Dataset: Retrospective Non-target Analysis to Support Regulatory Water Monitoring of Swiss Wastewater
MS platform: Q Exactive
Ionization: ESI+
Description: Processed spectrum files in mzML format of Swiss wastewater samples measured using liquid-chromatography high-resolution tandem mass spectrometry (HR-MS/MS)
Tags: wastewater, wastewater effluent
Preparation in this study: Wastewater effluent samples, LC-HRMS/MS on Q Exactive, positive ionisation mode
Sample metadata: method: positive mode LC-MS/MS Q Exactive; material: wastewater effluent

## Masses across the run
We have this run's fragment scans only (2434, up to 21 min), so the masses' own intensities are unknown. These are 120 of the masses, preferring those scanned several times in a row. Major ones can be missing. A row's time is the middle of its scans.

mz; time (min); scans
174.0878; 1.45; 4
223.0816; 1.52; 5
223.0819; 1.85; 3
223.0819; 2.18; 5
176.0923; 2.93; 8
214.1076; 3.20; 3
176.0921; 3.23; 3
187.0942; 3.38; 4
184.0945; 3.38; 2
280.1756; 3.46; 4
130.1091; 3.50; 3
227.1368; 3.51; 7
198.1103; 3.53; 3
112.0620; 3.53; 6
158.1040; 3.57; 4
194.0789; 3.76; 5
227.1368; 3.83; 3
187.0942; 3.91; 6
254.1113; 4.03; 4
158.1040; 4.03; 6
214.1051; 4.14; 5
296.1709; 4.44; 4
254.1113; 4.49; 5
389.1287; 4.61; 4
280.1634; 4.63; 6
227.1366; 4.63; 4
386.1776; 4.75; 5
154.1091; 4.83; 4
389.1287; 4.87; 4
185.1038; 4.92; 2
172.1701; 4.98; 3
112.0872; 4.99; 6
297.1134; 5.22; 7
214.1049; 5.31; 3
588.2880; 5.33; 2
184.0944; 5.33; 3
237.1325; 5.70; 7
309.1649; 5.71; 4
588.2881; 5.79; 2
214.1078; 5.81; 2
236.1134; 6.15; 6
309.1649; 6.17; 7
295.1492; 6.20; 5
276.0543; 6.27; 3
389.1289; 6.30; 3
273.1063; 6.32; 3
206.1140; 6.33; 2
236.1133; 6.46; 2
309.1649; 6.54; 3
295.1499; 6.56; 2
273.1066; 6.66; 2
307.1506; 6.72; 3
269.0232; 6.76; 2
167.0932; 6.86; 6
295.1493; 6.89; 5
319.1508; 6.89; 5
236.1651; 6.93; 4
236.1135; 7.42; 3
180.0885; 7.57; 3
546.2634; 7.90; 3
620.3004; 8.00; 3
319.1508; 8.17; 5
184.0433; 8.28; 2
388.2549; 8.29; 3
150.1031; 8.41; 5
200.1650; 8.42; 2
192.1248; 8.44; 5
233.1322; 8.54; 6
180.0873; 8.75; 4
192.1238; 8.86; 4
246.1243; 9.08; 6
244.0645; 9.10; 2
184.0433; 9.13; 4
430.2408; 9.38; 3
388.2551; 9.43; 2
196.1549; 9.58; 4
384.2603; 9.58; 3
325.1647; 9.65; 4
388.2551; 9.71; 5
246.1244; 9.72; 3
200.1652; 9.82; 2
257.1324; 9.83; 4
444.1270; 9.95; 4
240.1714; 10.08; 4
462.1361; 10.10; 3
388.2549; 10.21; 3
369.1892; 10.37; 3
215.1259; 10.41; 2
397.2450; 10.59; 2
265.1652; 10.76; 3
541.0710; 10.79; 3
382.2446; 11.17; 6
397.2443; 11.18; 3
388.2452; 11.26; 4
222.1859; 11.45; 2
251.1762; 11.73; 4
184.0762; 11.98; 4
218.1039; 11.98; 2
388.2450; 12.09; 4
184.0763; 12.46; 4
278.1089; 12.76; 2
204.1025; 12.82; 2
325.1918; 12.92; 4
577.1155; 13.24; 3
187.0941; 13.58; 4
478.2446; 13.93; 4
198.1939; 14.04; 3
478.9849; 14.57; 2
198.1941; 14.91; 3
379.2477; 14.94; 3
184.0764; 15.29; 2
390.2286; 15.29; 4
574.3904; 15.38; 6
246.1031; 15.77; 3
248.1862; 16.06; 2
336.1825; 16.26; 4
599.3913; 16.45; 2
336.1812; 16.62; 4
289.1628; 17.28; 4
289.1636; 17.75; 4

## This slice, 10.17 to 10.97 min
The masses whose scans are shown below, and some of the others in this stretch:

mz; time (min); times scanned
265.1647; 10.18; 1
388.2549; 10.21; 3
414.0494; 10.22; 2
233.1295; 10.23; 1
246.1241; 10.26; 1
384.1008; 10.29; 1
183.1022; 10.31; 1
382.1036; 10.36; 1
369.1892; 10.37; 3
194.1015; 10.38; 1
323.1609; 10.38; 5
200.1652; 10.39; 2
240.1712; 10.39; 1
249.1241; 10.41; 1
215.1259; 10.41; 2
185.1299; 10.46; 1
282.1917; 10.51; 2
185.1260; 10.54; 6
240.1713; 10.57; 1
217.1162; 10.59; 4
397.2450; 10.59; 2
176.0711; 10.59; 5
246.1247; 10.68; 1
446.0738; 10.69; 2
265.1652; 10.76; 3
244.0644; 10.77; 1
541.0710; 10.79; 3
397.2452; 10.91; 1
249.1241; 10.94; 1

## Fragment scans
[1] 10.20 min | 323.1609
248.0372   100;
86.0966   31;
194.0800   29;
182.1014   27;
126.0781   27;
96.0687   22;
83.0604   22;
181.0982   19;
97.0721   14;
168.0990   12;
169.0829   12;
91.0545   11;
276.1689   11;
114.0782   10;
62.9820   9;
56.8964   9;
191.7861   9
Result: Ion formula C16H23N2O5+; adduct and structure open. This scan alone may not settle the call.

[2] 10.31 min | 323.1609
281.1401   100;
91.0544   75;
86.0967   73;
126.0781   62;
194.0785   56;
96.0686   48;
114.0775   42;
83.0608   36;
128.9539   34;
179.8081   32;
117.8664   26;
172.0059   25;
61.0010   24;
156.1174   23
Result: Likely formula C16H22N2O5 ([M+H]+, ion C16H23N2O5+). This scan alone may not settle the call.
Assigned peaks:
83.0608: C4H7N2+
86.0967: C5H12N+
91.0544: C7H7+
281.1401: C15H21O5+ loss of CH2N2

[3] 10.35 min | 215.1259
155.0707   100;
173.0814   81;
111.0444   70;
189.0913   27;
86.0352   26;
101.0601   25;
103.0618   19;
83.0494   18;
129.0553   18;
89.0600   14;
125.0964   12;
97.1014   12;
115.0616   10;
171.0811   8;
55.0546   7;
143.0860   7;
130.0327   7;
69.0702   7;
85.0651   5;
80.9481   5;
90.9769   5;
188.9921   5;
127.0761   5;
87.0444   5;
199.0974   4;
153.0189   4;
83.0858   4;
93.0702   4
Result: Fragments with one fitting formula: 155.0707 C8H11O3+, 89.0600 C4H9O2+. No confident formula. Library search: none.

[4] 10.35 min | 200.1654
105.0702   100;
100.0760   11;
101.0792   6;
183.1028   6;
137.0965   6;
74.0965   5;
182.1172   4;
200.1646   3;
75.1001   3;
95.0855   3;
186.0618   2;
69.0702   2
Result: Best ion formula, uncertain: C11H22NO2+.
Assigned peaks:
74.0965: C4H12N+
100.0760: C5H10NO+
105.0702: C8H9+
137.0965: C9H13O+
200.1646: C11H22NO2+ (precursor)

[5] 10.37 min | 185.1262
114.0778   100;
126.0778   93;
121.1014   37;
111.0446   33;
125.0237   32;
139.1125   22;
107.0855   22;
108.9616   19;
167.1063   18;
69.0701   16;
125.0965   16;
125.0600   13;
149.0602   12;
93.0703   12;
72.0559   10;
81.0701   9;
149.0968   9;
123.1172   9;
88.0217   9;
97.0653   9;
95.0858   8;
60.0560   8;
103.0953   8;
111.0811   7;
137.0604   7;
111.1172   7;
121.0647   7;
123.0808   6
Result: No confident formula. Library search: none.

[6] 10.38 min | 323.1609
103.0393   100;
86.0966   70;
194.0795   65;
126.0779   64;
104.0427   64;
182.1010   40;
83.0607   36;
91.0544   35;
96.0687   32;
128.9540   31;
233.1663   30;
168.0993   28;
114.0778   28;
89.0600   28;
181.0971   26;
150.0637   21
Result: Likely formula C16H22N2O5 ([M+H]+, ion C16H23N2O5+). This scan alone may not settle the call.
Assigned peaks:
83.0607: C4H7N2+
86.0966: C5H12N+
89.0600: C4H9O2+
91.0544: C7H7+
103.0393: C4H7O3+
181.0971: C9H13N2O2+
233.1663: C14H21N2O+ loss of C2H2O4

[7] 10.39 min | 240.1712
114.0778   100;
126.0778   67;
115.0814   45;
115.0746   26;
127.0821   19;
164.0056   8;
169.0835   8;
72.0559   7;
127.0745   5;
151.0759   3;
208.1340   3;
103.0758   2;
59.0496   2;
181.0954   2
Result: Best ion formula, uncertain: C12H22N3O2+. The call may need more than this one scan.

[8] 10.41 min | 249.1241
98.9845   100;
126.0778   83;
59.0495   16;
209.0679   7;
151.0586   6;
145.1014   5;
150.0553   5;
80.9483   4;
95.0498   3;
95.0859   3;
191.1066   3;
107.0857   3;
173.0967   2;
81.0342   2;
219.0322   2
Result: Fragments with one fitting formula: 145.1014 C11H13+, 59.0495 C3H7O+. No confident formula. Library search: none.

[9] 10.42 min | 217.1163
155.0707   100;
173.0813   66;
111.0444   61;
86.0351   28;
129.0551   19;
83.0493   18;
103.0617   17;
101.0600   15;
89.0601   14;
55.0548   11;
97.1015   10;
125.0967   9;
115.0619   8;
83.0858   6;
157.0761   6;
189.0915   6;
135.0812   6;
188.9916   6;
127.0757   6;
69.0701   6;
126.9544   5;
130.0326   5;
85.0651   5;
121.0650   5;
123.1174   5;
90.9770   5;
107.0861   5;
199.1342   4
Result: Fragments with one fitting formula: 89.0601 C4H9O2+. No confident formula. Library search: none.

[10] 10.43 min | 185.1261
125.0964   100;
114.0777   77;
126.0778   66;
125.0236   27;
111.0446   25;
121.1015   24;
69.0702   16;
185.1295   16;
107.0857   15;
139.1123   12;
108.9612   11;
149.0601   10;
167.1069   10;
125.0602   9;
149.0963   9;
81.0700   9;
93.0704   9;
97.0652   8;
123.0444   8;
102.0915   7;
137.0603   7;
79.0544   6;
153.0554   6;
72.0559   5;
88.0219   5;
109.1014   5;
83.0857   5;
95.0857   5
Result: Fragments with one fitting formula: 102.0915 C5H12NO+. No confident formula. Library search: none.

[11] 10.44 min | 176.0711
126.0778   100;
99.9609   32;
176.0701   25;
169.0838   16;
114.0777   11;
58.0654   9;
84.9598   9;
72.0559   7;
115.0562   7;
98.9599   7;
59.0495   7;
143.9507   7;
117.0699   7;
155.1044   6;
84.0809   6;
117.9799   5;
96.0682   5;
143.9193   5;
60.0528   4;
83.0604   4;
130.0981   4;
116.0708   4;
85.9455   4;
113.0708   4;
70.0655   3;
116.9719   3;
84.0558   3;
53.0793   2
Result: Best ion formula, uncertain: C10H10NO2+. This scan alone may not settle the call. Some main peaks are unassigned, so the spectrum may be mixed.

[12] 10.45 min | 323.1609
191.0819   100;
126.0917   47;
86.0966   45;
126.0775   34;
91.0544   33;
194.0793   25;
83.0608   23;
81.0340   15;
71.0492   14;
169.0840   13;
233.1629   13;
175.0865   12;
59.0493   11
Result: Likely formula C16H22N2O5 ([M+H]+, ion C16H23N2O5+). This scan alone may not settle the call.
Assigned peaks:
59.0493: C3H7O+
71.0492: C4H7O+
81.0340: C5H5O+
83.0608: C4H7N2+
86.0966: C5H12N+
91.0544: C7H7+
175.0865: C10H11N2O+
191.0819: C10H11N2O2+

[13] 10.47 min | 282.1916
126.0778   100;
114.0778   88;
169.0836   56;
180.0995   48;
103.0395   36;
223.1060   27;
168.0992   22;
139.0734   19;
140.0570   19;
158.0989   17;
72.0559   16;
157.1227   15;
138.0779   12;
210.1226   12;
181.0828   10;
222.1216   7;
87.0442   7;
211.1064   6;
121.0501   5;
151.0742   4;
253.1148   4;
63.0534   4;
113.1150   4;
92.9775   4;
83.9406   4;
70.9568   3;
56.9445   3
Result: Fragments with one fitting formula: 138.0779 C5H8N5+, 72.0559 C2H6N3+. No confident formula. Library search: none.

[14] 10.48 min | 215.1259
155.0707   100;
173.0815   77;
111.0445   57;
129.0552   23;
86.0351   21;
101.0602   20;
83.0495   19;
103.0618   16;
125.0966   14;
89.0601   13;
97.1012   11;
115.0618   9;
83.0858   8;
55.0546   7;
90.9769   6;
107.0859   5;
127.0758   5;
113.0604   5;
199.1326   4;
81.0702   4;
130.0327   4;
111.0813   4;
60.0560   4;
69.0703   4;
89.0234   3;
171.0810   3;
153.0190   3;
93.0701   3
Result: Fragments with one fitting formula: 155.0707 C8H11O3+, 97.1012 C7H13+, 89.0601 C4H9O2+. No confident formula. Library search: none.

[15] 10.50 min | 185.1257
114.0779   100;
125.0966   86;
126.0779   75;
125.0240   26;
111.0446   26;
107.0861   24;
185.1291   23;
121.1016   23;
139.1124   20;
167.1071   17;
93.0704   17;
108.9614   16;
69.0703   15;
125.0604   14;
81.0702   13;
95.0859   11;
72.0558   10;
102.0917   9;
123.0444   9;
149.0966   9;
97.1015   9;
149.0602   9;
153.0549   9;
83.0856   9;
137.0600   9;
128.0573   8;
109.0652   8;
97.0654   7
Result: Fragments with one fitting formula: 102.0917 C5H12NO+. No confident formula. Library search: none.

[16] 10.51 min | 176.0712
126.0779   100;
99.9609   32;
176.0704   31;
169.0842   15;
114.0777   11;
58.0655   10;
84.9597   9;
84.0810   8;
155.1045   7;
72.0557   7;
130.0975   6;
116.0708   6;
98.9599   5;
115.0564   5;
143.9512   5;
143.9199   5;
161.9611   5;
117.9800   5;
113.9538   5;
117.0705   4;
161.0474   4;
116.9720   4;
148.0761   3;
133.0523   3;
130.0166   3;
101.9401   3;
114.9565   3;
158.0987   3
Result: Best ion formula, uncertain: C10H10NO2+. This scan alone may not settle the call. Some main peaks are unassigned, so the spectrum may be mixed.

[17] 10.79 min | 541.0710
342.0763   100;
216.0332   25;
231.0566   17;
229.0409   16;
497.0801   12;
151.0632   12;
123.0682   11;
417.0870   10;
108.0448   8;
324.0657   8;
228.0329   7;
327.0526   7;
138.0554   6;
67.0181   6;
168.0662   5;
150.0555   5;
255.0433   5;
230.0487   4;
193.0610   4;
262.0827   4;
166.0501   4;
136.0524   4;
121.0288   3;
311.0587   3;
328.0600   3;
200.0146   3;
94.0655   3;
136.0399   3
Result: Neutral losses: CO2 to 497.0801. Fragments with one fitting formula: 138.0554 C7H8NO2+, 108.0448 C6H6NO+, 67.0181 C4H3O+. No confident formula. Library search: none.

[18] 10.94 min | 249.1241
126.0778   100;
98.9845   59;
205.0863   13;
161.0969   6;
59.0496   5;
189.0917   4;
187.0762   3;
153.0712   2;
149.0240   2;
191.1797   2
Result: Best ion formula, uncertain: C13H17N2O3+. The call may need more than this one scan.

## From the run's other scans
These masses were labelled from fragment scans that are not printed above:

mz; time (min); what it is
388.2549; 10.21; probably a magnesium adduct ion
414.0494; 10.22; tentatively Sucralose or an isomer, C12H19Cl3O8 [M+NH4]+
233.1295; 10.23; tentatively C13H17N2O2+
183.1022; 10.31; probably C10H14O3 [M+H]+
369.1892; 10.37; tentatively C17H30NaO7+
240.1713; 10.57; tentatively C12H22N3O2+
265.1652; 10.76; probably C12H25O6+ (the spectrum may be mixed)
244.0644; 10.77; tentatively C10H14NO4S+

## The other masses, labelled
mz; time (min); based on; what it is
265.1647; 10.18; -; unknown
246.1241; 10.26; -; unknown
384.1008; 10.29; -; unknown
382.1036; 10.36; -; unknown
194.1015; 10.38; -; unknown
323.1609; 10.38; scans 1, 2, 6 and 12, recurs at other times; probably C16H22N2O5 [M+H]+ (perhaps background, or a peak's tail)
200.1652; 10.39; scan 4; tentatively C11H22NO2+
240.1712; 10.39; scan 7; tentatively C12H22N3O2+
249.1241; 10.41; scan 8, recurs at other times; unknown (perhaps background, or a peak's tail)
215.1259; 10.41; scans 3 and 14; unknown
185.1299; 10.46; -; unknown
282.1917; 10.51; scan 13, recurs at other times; unknown (perhaps background, or a peak's tail)
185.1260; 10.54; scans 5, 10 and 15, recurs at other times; unknown (perhaps background, or a peak's tail)
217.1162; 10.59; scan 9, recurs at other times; unknown (perhaps background, or a peak's tail)
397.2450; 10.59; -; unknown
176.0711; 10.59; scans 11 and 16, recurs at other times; tentatively C10H10NO2+ (the spectrum may be mixed) (perhaps background, or a peak's tail)
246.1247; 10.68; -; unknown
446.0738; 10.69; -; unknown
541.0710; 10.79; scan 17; unknown
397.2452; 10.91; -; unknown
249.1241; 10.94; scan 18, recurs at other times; tentatively C13H17N2O3+ (perhaps background, or a peak's tail)